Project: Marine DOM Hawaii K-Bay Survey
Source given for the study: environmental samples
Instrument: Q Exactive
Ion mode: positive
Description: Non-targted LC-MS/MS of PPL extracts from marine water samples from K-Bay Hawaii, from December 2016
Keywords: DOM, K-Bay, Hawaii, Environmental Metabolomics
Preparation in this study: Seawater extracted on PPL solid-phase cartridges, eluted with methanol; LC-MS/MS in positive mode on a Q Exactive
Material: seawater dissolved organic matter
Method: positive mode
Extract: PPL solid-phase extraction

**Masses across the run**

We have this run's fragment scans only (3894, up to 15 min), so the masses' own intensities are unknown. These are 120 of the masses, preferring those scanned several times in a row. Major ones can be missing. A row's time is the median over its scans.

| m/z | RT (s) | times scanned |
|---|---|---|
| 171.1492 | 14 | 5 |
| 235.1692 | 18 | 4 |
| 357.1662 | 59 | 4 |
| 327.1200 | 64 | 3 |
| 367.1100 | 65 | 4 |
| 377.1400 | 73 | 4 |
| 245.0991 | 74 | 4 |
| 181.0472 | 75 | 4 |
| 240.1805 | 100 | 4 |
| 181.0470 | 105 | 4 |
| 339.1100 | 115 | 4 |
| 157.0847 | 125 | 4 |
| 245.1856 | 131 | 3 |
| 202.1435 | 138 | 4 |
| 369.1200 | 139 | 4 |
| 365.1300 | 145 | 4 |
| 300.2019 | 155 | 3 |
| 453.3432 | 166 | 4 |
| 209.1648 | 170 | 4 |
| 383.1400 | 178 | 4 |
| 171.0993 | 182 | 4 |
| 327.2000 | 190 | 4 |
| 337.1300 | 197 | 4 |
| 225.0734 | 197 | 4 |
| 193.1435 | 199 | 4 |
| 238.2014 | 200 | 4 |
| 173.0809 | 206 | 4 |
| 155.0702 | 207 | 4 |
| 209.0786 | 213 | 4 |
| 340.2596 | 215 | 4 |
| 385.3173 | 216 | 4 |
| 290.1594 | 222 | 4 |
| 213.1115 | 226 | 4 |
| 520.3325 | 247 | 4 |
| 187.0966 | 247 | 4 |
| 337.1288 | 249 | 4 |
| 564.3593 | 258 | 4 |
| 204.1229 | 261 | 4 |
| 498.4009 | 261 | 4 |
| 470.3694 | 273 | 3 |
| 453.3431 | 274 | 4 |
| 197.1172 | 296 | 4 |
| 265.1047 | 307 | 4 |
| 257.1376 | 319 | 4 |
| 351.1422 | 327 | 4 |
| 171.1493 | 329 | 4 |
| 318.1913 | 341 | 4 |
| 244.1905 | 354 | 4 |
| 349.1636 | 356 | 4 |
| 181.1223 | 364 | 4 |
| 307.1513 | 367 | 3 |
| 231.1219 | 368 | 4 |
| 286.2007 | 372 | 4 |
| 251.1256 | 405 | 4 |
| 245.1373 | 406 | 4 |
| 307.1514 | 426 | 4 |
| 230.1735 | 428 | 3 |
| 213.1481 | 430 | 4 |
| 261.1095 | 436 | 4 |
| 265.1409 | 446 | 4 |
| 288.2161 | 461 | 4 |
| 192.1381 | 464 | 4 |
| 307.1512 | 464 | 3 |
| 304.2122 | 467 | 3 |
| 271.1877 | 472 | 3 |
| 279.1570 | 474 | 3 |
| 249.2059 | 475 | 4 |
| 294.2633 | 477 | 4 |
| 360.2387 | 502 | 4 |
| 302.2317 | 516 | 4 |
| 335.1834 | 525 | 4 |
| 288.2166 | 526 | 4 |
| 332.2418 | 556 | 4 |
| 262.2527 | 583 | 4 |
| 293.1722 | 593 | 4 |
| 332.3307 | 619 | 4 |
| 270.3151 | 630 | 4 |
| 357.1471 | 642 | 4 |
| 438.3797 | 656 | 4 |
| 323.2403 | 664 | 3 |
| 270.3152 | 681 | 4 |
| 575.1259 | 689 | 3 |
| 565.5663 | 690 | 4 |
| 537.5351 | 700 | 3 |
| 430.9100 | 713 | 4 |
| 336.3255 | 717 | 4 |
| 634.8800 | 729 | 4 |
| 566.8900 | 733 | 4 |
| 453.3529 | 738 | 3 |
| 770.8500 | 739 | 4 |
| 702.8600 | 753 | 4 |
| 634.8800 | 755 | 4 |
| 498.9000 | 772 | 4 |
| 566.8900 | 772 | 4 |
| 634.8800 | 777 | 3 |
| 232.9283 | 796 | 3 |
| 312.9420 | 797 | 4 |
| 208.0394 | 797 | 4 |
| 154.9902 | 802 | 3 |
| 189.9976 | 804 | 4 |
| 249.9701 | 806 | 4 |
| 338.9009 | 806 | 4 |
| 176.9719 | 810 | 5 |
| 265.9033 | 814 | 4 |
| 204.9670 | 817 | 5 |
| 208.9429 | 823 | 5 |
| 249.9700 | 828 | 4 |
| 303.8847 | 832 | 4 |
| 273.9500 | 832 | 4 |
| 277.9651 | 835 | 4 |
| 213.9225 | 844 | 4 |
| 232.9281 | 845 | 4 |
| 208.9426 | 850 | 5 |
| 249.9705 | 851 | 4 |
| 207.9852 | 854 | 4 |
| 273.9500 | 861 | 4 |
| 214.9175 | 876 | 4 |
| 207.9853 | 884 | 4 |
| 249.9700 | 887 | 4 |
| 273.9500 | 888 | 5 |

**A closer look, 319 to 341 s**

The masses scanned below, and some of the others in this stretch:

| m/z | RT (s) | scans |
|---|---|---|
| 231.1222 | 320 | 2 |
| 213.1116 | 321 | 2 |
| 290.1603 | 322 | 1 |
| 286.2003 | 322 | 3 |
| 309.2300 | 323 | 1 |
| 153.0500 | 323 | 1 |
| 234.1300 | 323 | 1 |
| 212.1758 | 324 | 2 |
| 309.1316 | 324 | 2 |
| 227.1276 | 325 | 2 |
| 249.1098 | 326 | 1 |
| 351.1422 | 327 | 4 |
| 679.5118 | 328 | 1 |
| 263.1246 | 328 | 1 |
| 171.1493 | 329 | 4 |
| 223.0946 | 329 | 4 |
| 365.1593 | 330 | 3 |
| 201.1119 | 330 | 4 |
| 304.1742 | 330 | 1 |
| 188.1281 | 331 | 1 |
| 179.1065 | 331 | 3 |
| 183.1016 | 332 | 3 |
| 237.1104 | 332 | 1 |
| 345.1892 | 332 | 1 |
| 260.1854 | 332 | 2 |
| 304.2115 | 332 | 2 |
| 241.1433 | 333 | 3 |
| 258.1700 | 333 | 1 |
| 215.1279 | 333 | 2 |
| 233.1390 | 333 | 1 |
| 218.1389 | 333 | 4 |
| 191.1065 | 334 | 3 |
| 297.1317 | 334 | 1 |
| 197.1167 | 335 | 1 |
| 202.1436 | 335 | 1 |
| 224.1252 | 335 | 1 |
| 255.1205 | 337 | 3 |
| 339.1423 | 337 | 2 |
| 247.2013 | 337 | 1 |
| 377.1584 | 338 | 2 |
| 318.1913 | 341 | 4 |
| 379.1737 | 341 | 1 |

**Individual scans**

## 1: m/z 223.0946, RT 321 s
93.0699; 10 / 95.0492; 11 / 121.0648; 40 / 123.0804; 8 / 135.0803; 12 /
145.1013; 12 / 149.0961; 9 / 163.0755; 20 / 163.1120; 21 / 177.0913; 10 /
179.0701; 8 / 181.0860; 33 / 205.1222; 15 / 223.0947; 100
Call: C10H16NaO4+; most likely C10H16O4 as [M+Na]+. No structure assigned. A better scan would help confirm this. Confidence 0.73.
Peak assignments:
93.0699 = C7H9+
95.0492 = C6H7O+
121.0648 = C8H9O+
123.0804 = C8H11O+
135.0803 = C9H11O+
149.0961 = C10H13O+
163.0755 = C10H11O2+
181.0860 = C10H13O3+
223.0947 = precursor

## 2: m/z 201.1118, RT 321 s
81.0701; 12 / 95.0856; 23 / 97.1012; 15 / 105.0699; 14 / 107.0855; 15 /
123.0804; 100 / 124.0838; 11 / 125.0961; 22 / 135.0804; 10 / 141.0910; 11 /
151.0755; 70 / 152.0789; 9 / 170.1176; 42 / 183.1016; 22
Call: Ion formula C10H17O4+; adduct and structure open. Confidence 1.00.
Peak assignments:
81.0701 = C6H9+
95.0856 = C7H11+
97.1012 = C7H13+
105.0699 = C8H9+
107.0855 = C8H11+ loss of C2H6O4
123.0804 = C8H11O+ loss of C2H6O3
125.0961 = C8H13O+ loss of C2H4O3
135.0804 = C9H11O+
141.0910 = C8H13O2+ loss of C2H4O2
151.0755 = C9H11O2+
183.1016 = C10H15O3+ loss of H2O

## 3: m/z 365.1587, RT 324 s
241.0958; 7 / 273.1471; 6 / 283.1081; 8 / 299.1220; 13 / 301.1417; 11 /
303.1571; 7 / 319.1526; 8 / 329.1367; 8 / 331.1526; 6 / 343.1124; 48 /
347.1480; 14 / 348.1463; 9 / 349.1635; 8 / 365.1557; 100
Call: Neutral losses: H2O to 347.1480, 2 H2O to 329.1367, CH2O2 to 319.1526, CH2O2 + H2O to 301.1417.

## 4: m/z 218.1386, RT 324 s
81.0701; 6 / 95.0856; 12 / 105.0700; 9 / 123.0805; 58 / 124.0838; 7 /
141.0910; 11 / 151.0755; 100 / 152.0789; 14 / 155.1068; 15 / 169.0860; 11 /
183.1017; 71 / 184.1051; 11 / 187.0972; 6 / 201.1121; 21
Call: Ion formula C10H20NO4+; adduct and structure open. Confidence 1.00.
Peak assignments:
81.0701 = C6H9+
95.0856 = C7H11+
105.0700 = C8H9+
123.0805 = C8H11O+
141.0910 = C8H13O2+ loss of C2H7NO2
151.0755 = C9H11O2+
155.1068 = C9H15O2+ loss of CH5NO2
169.0860 = C9H13O3+
183.1017 = C10H15O3+ loss of H2O + NH3
187.0972 = C9H15O4+ loss of CH5N
201.1121 = C10H17O4+ loss of NH3

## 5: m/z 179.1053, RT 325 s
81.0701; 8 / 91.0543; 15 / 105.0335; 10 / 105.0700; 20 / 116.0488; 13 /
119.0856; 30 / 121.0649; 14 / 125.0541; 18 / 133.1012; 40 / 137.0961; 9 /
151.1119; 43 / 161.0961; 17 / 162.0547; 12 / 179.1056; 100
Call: C11H15O2+; most likely C11H14O2 as [M+H]+. No structure assigned. Confidence 0.73.
Candidates, with the chance of each:
Loliolide, CC1(C)CC(O)CC2(C)OC(=O)C=C12 as [M+H-H2O]+ 19%
4a,7-dimethyl-6,8a-dihydro-5H-chromen-2-one, CC1=CC2OC(=O)C=CC2(C)CC1 as [M+H]+ 4%
not listed 77%
Peak assignments:
81.0701 = C6H9+ loss of C5H6O2
91.0543 = C7H7+ loss of C4H8O2
105.0335 = C7H5O+ loss of C4H10O
105.0700 = C8H9+ loss of C3H6O2
119.0856 = C9H11+ loss of C2H4O2
121.0649 = C8H9O+ loss of C3H6O
133.1012 = C10H13+ loss of CH2O2
137.0961 = C9H13O+ loss of C2H2O
151.1119 = C10H15O+ loss of CO
161.0961 = C11H13O+ loss of H2O
179.1056 = precursor

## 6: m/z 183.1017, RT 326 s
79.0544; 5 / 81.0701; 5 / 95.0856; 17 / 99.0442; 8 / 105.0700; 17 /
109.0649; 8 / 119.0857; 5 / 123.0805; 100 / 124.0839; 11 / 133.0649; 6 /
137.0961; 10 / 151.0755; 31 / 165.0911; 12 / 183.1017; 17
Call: Ion formula C10H15O3+; adduct and structure open. Confidence 0.98.
Peak assignments:
79.0544 = C6H7+
81.0701 = C6H9+
95.0856 = C7H11+ loss of C3H4O3
99.0442 = C5H7O2+ loss of C5H8O
105.0700 = C8H9+ loss of C2H6O3
109.0649 = C7H9O+ loss of C3H6O2
119.0857 = C9H11+ loss of CH2O2 + H2O
123.0805 = C8H11O+ loss of C2H4O2
133.0649 = C9H9O+
137.0961 = C9H13O+ loss of CH2O2
151.0755 = C9H11O2+ loss of CH4O
165.0911 = C10H13O2+ loss of H2O
183.1017 = precursor

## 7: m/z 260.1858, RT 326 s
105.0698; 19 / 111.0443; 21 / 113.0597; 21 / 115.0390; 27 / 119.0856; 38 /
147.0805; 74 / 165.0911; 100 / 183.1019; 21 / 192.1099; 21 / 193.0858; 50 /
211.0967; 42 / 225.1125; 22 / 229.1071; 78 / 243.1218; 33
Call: Best ion formula, uncertain: C13H26NO4+. Confidence 0.54.
Peak assignments:
105.0698 = C8H9+
111.0443 = C6H7O2+
113.0597 = C6H9O2+
115.0390 = C5H7O3+
119.0856 = C9H11+
147.0805 = C10H11O+
165.0911 = C10H13O2+
183.1019 = C10H15O3+

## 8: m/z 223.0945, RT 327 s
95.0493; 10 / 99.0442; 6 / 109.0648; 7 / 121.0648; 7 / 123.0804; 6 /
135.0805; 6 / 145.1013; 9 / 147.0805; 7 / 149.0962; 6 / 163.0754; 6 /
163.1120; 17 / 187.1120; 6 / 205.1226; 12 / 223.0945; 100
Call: C10H16NaO4+; most likely C10H16O4 as [M+Na]+. No structure assigned. Confidence 0.72.
Peak assignments:
95.0493 = C6H7O+
99.0442 = C5H7O2+
109.0648 = C7H9O+
121.0648 = C8H9O+
123.0804 = C8H11O+
135.0805 = C9H11O+
147.0805 = C10H11O+
149.0962 = C10H13O+
163.0754 = C10H11O2+
223.0945 = precursor

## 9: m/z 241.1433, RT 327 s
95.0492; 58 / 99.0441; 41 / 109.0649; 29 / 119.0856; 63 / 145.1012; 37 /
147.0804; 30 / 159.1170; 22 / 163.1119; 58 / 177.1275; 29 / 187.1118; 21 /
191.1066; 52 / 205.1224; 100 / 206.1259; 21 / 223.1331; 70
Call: Ion formula C13H21O4+; adduct and structure open. Confidence 1.00.
Peak assignments:
95.0492 = C6H7O+
99.0441 = C5H7O2+
109.0649 = C7H9O+
119.0856 = C9H11+
145.1012 = C11H13+
147.0804 = C10H11O+
159.1170 = C12H15+
163.1119 = C11H15O+ loss of C2H6O3
177.1275 = C12H17O+ loss of CH2O2 + H2O
187.1118 = C13H15O+ loss of 3 H2O
191.1066 = C12H15O2+
205.1224 = C13H17O2+ loss of 2 H2O
223.1331 = C13H19O3+ loss of H2O

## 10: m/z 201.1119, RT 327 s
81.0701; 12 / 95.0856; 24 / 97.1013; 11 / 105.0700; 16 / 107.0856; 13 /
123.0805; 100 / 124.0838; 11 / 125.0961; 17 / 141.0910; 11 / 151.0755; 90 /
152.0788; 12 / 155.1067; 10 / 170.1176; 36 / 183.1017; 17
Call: C10H17O4+; most likely C10H16O4 as [M+H]+. No structure assigned. Confidence 0.95.
Peak assignments:
81.0701 = C6H9+
95.0856 = C7H11+
97.1013 = C7H13+
105.0700 = C8H9+
107.0856 = C8H11+ loss of C2H6O4
123.0805 = C8H11O+ loss of C2H6O3
125.0961 = C8H13O+ loss of C2H4O3
141.0910 = C8H13O2+ loss of C2H4O2
151.0755 = C9H11O2+
155.1067 = C9H15O2+ loss of CH2O2
183.1017 = C10H15O3+ loss of H2O

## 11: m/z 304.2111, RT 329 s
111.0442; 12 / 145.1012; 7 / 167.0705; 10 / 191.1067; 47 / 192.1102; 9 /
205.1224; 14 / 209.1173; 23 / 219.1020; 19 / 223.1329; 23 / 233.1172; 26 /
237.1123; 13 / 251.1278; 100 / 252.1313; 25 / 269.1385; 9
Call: Best ion formula, uncertain: C15H30NO5+. The call may need more than this one scan. Some main peaks are unassigned, so the spectrum may be mixed.

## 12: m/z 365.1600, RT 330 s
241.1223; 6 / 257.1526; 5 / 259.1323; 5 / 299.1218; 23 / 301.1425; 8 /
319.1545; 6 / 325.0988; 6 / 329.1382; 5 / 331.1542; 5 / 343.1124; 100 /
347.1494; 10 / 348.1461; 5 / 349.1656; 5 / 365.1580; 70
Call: C19H25O7+; most likely C19H24O7 as [M+H]+. No structure assigned. Some main peaks are unassigned, so the spectrum may be mixed.

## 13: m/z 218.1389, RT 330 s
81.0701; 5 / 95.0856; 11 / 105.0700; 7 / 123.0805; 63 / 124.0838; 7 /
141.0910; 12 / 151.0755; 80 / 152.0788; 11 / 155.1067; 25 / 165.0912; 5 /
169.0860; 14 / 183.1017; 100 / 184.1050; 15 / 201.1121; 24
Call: Ion formula C10H20NO4+; adduct and structure open. Confidence 1.00.
Peak assignments:
81.0701 = C6H9+
95.0856 = C7H11+
105.0700 = C8H9+
123.0805 = C8H11O+
141.0910 = C8H13O2+ loss of C2H7NO2
151.0755 = C9H11O2+
155.1067 = C9H15O2+ loss of CH5NO2
165.0912 = C10H13O2+ loss of 2 H2O + NH3
169.0860 = C9H13O3+
183.1017 = C10H15O3+ loss of H2O + NH3
201.1121 = C10H17O4+ loss of NH3

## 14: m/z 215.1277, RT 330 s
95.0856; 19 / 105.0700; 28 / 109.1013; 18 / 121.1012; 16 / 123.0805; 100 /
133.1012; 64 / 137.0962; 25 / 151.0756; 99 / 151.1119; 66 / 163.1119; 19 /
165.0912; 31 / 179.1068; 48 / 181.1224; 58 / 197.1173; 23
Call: Ion formula C11H19O4+; adduct and structure open. Confidence 1.00.
Peak assignments:
95.0856 = C7H11+
105.0700 = C8H9+
109.1013 = C8H13+
121.1012 = C9H13+ loss of C2H6O4
123.0805 = C8H11O+ loss of C3H8O3
133.1012 = C10H13+
137.0962 = C9H13O+ loss of C2H6O3
151.0756 = C9H11O2+
151.1119 = C10H15O+ loss of CH2O2 + H2O
165.0912 = C10H13O2+
179.1068 = C11H15O2+ loss of 2 H2O
197.1173 = C11H17O3+ loss of H2O

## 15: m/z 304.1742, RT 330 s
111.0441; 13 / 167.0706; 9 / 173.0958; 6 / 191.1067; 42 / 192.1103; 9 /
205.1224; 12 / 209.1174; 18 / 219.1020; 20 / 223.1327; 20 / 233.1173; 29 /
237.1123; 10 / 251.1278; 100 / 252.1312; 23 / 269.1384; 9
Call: C14H26NO6+; most likely C14H22O6 as [M+NH4]+. No structure assigned. Confidence 0.95.
Peak assignments:
111.0441 = C6H7O2+
167.0706 = C9H11O3+
173.0958 = C12H13O+
191.1067 = C12H15O2+
205.1224 = C13H17O2+
209.1174 = C12H17O3+
219.1020 = C13H15O3+
223.1327 = C13H19O3+
233.1173 = C14H17O3+
237.1123 = C13H17O4+
251.1278 = C14H19O4+ loss of 2 H2O + NH3
269.1384 = C14H21O5+ loss of H2O + NH3

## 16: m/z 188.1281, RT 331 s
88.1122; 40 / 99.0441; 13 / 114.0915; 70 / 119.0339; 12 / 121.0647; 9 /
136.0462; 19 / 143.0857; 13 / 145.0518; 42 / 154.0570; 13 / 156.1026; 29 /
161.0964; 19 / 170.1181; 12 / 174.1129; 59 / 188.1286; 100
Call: C9H18NO3+; most likely C9H17NO3 as [M+H]+. No structure assigned. Confidence 0.82.
Peak assignments:
88.1122 = C5H14N+
99.0441 = C5H7O2+ loss of C4H11NO
114.0915 = C6H12NO+ loss of C3H6O2
121.0647 = C8H9O+
156.1026 = C8H14NO2+ loss of CH4O
170.1181 = C9H16NO2+ loss of H2O
174.1129 = C8H16NO3+ loss of CH2
188.1286 = precursor

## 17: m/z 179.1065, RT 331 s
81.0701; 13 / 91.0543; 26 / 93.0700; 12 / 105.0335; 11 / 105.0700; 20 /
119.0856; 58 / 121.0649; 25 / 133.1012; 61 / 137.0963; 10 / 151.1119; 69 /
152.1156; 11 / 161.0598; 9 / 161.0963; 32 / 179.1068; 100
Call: Ion formula C11H15O2+; adduct and structure open. Confidence 1.00.
Peak assignments:
81.0701 = C6H9+ loss of C5H6O2
91.0543 = C7H7+ loss of C4H8O2
93.0700 = C7H9+ loss of C4H6O2
105.0335 = C7H5O+ loss of C4H10O
105.0700 = C8H9+ loss of C3H6O2
119.0856 = C9H11+ loss of C2H4O2
121.0649 = C8H9O+ loss of C3H6O
133.1012 = C10H13+ loss of CH2O2
137.0963 = C9H13O+ loss of C2H2O
151.1119 = C10H15O+ loss of CO
161.0963 = C11H13O+ loss of H2O
179.1068 = precursor

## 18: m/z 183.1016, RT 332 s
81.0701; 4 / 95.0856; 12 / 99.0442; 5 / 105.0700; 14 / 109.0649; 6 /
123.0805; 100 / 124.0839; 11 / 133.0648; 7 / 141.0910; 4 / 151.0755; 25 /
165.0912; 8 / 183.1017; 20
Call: Ion formula C10H15O3+; adduct and structure open. May be an in-source fragment. Confidence 1.00.
Peak assignments:
81.0701 = C6H9+
95.0856 = C7H11+ loss of C3H4O3
99.0442 = C5H7O2+ loss of C5H8O
105.0700 = C8H9+ loss of C2H6O3
109.0649 = C7H9O+ loss of C3H6O2
123.0805 = C8H11O+ loss of C2H4O2
133.0648 = C9H9O+
141.0910 = C8H13O2+ loss of C2H2O
151.0755 = C9H11O2+ loss of CH4O
165.0912 = C10H13O2+ loss of H2O
183.1017 = precursor

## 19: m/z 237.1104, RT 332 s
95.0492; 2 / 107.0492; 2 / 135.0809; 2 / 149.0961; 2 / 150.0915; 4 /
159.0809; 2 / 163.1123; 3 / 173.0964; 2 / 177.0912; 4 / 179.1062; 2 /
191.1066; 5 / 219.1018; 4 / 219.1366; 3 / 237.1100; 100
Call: Ion formula C11H18NaO4+; adduct and structure open. Another ion of the same compound would help confirm this. Confidence 0.95.
Peak assignments:
95.0492 = C6H7O+
107.0492 = C7H7O+
135.0809 = C9H11O+
149.0961 = C10H13O+
159.0809 = C11H11O+
163.1123 = C11H15O+
177.0912 = C11H13O2+
179.1062 = C11H15O2+
237.1100 = precursor

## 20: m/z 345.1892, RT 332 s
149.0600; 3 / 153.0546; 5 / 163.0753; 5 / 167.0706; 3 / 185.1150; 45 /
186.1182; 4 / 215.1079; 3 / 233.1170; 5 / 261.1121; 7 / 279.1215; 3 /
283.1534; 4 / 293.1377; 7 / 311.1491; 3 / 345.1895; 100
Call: Best ion formula, uncertain: C15H30NaO7+. Another ion of the same compound would help confirm this. Confidence 0.53.
Peak assignments:
149.0600 = C9H9O2+
153.0546 = C8H9O3+
163.0753 = C10H11O2+
167.0706 = C9H11O3+
185.1150 = C8H18NaO3+
345.1895 = precursor

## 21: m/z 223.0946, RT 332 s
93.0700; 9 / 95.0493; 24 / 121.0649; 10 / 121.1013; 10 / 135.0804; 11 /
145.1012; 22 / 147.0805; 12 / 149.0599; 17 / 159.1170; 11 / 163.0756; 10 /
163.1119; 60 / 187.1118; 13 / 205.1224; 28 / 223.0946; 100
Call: C10H16NaO4+; most likely C10H16O4 as [M+Na]+. No structure assigned. Confidence 0.72.
Peak assignments:
93.0700 = C7H9+
95.0493 = C6H7O+
121.0649 = C8H9O+
121.1013 = C9H13+
135.0804 = C9H11O+
147.0805 = C10H11O+
149.0599 = C9H9O2+
163.0756 = C10H11O2+
223.0946 = precursor

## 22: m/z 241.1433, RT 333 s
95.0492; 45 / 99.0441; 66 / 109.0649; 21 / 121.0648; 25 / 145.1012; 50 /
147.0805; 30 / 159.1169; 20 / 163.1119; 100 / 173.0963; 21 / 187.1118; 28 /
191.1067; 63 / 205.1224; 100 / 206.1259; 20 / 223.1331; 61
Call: Ion formula C13H21O4+; adduct and structure open. Confidence 1.00.
Peak assignments:
95.0492 = C6H7O+
99.0441 = C5H7O2+
109.0649 = C7H9O+
121.0648 = C8H9O+
145.1012 = C11H13+
147.0805 = C10H11O+
159.1169 = C12H15+
163.1119 = C11H15O+ loss of C2H6O3
173.0963 = C12H13O+
187.1118 = C13H15O+ loss of 3 H2O
191.1067 = C12H15O2+
205.1224 = C13H17O2+ loss of 2 H2O
223.1331 = C13H19O3+ loss of H2O

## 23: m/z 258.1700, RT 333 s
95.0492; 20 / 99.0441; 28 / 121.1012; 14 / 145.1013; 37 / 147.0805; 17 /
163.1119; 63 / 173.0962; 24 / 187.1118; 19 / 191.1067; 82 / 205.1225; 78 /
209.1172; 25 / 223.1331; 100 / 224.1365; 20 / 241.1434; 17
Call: C13H24NO4+; most likely C13H20O4 as [M+NH4]+. No structure assigned. Confidence 0.93.
Peak assignments:
95.0492 = C6H7O+
99.0441 = C5H7O2+
121.1012 = C9H13+
145.1013 = C11H13+
147.0805 = C10H11O+
163.1119 = C11H15O+
173.0962 = C12H13O+
187.1118 = C13H15O+
191.1067 = C12H15O2+
205.1225 = C13H17O2+ loss of 2 H2O + NH3
209.1172 = C12H17O3+
223.1331 = C13H19O3+ loss of H2O + NH3
241.1434 = C13H21O4+ loss of NH3

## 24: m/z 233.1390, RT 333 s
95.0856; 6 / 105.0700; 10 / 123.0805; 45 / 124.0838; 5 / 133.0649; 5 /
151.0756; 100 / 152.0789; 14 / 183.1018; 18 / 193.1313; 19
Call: C11H21O5+; most likely C11H20O5 as [M+H]+. No structure assigned. Confidence 0.95.
Peak assignments:
95.0856 = C7H11+
105.0700 = C8H9+
123.0805 = C8H11O+
133.0649 = C9H9O+
151.0756 = C9H11O2+
183.1018 = C10H15O3+

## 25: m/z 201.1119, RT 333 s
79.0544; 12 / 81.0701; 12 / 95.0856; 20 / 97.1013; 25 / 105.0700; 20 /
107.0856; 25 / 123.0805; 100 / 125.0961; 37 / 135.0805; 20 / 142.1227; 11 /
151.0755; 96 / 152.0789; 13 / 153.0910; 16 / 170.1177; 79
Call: C10H17O4+; most likely C10H16O4 as [M+H]+. No structure assigned. Confidence 0.96.
Peak assignments:
79.0544 = C6H7+
81.0701 = C6H9+
95.0856 = C7H11+
97.1013 = C7H13+
105.0700 = C8H9+
107.0856 = C8H11+ loss of C2H6O4
123.0805 = C8H11O+ loss of C2H6O3
125.0961 = C8H13O+ loss of C2H4O3
135.0805 = C9H11O+
151.0755 = C9H11O2+
153.0910 = C9H13O2+ loss of CH4O2

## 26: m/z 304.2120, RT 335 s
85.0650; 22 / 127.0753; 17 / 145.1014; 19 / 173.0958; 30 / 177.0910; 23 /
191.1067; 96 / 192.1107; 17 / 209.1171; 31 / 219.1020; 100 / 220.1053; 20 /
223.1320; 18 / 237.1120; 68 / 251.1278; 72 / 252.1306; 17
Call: Small ions: 85.0650 C5H9O+.

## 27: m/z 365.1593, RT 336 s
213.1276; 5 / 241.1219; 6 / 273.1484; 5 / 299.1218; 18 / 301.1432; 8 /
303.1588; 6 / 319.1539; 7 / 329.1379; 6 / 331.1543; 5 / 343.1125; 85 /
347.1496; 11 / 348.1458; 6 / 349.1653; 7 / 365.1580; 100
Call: C19H25O7+; most likely C19H24O7 as [M+H]+. No structure assigned.

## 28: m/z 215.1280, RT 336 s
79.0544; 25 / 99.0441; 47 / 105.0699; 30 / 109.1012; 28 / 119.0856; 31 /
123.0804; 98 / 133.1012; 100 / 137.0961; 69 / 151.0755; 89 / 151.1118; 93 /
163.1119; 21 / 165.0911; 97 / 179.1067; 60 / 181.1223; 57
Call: Ion formula C11H19O4+; adduct and structure open. A better scan would help confirm this. Confidence 0.93.
Peak assignments:
79.0544 = C6H7+
99.0441 = C5H7O2+
105.0699 = C8H9+
109.1012 = C8H13+
119.0856 = C9H11+
123.0804 = C8H11O+ loss of C3H8O3
133.1012 = C10H13+
137.0961 = C9H13O+ loss of C2H6O3
151.0755 = C9H11O2+
151.1118 = C10H15O+ loss of CH2O2 + H2O
165.0911 = C10H13O2+
179.1067 = C11H15O2+ loss of 2 H2O

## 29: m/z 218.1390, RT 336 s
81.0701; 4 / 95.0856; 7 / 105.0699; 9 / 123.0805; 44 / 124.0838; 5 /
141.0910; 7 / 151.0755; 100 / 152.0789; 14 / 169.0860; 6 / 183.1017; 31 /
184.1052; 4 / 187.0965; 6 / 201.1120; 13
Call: C10H20NO4+; most likely C10H16O4 as [M+NH4]+. No structure assigned. Confidence 0.97.
Candidates for C10H16O4 [M+NH4]+, with the chance of each:
methyl 5-(5-oxooxolan-2-yl)pentanoate, COC(=O)CCCCC1CCC(=O)O1 8%
methyl 4-[(3R,5R)-5-methyl-2-oxooxolan-3-yl]butanoate, COC(=O)CCCC1CC(C)OC1=O 7%
methyl 3-(2,2-dimethyl-5-oxooxolan-3-yl)propanoate, COC(=O)CCC1CC(=O)OC1(C)C 6%
not listed 79%
Peak assignments:
81.0701 = C6H9+
95.0856 = C7H11+
105.0699 = C8H9+
123.0805 = C8H11O+
141.0910 = C8H13O2+ loss of C2H7NO2
151.0755 = C9H11O2+
169.0860 = C9H13O3+
183.1017 = C10H15O3+ loss of H2O + NH3
187.0965 = C9H15O4+ loss of CH5N
201.1120 = C10H17O4+ loss of NH3

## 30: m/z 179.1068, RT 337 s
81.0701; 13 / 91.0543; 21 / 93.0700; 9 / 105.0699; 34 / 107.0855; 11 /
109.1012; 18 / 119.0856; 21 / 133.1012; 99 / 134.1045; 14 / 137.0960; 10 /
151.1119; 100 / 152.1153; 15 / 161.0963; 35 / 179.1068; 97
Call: Ion formula C11H15O2+; adduct and structure open. Confidence 1.00.
Peak assignments:
81.0701 = C6H9+ loss of C5H6O2
91.0543 = C7H7+ loss of C4H8O2
93.0700 = C7H9+ loss of C4H6O2
105.0699 = C8H9+ loss of C3H6O2
107.0855 = C8H11+ loss of C3H4O2
109.1012 = C8H13+ loss of C3H2O2
119.0856 = C9H11+ loss of C2H4O2
133.1012 = C10H13+ loss of CH2O2
137.0960 = C9H13O+ loss of C2H2O
151.1119 = C10H15O+ loss of CO
161.0963 = C11H13O+ loss of H2O
179.1068 = precursor

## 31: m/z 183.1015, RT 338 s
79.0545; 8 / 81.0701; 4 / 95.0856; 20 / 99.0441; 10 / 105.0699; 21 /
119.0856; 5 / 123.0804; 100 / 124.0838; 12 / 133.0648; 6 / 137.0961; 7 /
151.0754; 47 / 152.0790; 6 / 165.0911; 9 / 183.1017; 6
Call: Ion formula C10H15O3+; adduct and structure open. May be an in-source fragment. Confidence 1.00.
Peak assignments:
79.0545 = C6H7+
81.0701 = C6H9+
95.0856 = C7H11+ loss of C3H4O3
99.0441 = C5H7O2+ loss of C5H8O
105.0699 = C8H9+ loss of C2H6O3
119.0856 = C9H11+ loss of CH2O2 + H2O
123.0804 = C8H11O+ loss of C2H4O2
133.0648 = C9H9O+
137.0961 = C9H13O+ loss of CH2O2
151.0754 = C9H11O2+ loss of CH4O
165.0911 = C10H13O2+ loss of H2O
183.1017 = precursor

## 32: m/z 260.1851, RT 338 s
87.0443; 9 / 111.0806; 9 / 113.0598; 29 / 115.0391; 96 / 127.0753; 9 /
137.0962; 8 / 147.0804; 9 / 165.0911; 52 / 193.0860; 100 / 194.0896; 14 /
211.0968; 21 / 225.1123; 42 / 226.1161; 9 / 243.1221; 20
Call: C13H26NO4+; most likely C13H22O4 as [M+NH4]+. No structure assigned.

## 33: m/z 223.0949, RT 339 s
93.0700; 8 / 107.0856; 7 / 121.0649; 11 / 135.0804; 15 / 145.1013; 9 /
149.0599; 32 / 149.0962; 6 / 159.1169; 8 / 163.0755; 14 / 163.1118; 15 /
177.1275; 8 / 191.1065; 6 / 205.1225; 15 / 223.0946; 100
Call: C10H16NaO4+; most likely C10H16O4 as [M+Na]+. No structure assigned. Confidence 0.85.
Peak assignments:
93.0700 = C7H9+
107.0856 = C8H11+
121.0649 = C8H9O+
135.0804 = C9H11O+
149.0599 = C9H9O2+
149.0962 = C10H13O+
163.0755 = C10H11O2+
223.0946 = precursor

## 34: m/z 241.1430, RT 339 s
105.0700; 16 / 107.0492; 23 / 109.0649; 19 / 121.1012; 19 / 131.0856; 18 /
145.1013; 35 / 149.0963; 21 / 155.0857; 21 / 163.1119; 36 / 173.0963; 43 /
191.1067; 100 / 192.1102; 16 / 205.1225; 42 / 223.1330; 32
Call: C13H21O4+; most likely C13H20O4 as [M+H]+. No structure assigned. Confidence 0.85.
Peak assignments:
105.0700 = C8H9+
107.0492 = C7H7O+
109.0649 = C7H9O+
121.1012 = C9H13+
131.0856 = C10H11+
145.1013 = C11H13+
149.0963 = C10H13O+ loss of C3H8O3
155.0857 = C12H11+
163.1119 = C11H15O+ loss of C2H6O3
173.0963 = C12H13O+
191.1067 = C12H15O2+
205.1225 = C13H17O2+ loss of 2 H2O
223.1330 = C13H19O3+ loss of H2O

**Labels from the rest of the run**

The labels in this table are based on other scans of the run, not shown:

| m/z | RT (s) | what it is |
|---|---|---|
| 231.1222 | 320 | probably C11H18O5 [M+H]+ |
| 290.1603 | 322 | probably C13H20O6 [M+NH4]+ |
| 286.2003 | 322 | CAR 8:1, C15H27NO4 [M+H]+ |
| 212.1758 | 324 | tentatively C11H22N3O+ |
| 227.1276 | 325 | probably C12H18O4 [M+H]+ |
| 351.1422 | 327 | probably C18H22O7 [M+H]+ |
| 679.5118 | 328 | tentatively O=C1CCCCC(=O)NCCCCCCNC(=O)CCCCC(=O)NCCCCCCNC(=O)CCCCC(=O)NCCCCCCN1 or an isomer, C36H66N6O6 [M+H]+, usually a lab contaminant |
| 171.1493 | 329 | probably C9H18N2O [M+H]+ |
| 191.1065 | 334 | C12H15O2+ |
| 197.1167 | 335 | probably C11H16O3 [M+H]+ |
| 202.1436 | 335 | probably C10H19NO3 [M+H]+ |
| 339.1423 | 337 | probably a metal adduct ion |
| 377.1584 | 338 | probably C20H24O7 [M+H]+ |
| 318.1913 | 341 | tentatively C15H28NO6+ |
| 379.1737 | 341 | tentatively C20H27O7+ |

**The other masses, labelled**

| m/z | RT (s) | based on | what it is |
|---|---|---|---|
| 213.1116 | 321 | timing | probably [M+H-H2O]+ of the molecule that gives 231.1222 (C11H18O5) |
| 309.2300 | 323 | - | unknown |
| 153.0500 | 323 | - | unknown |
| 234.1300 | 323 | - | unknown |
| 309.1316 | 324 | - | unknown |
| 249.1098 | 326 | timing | probably [M+Na]+ of the molecule that gives 227.1276 (C12H18O4) |
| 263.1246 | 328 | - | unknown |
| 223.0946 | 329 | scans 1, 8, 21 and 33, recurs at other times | probably C10H16O4 [M+Na]+ (perhaps background, or a peak's tail) |
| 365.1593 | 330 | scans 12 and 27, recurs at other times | probably C19H24O7 [M+H]+ (the spectrum may be mixed) (perhaps background, or a peak's tail) |
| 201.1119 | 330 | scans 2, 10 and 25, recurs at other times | probably C10H16O4 [M+H]+ (perhaps background, or a peak's tail) |
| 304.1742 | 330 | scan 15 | probably C14H22O6 [M+NH4]+ |
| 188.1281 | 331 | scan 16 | probably C9H17NO3 [M+H]+ |
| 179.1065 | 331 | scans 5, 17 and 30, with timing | probably [M+H-H2O]+ of the molecule that gives 197.1167 (C11H16O3) |
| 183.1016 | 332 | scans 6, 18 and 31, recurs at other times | C10H15O3+ (perhaps background, or a peak's tail) |
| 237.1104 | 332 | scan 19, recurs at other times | probably C11H18NaO4+ (perhaps background, or a peak's tail) |
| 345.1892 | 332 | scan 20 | tentatively C15H30NaO7+ |
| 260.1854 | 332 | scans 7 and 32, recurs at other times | probably C13H22O4 [M+NH4]+ (perhaps background, or a peak's tail) |
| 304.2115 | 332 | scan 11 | tentatively C15H30NO5+ (the spectrum may be mixed) |
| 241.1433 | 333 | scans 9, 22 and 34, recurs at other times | probably C13H20O4 [M+H]+ (perhaps background, or a peak's tail) |
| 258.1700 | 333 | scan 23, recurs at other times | probably C13H20O4 [M+NH4]+ (perhaps background, or a peak's tail) |
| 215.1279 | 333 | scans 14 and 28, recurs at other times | C11H19O4+ (perhaps background, or a peak's tail) |
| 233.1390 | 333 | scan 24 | probably C11H20O5 [M+H]+ |
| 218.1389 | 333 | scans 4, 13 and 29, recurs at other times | probably C10H16O4 [M+NH4]+ (perhaps background, or a peak's tail) |
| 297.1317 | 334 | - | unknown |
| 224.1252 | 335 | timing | probably [M+Na]+ of the molecule that gives 202.1436 (C10H19NO3) |
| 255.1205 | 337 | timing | probably [M+Na]+ of the molecule that gives 233.1390 (C11H20O5) |
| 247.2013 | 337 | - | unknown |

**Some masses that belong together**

- At 320 s, 2 masses probably come from one molecule, C11H18O5: 231.1222 [M+H]+ and 213.1116 [M+H-H2O]+.
- At 325 s, 2 masses probably come from one molecule, C12H18O4: 227.1276 [M+H]+ and 249.1098 [M+Na]+.
- At 333 s, 2 masses probably come from one molecule, C11H20O5: 233.1390 [M+H]+ and 255.1205 [M+Na]+.
- At 335 s, 2 masses probably come from one molecule, C11H16O3: 197.1167 [M+H]+ and 179.1065 [M+H-H2O]+.
- At 335 s, 2 masses probably come from one molecule, C10H19NO3: 202.1436 [M+H]+ and 224.1252 [M+Na]+.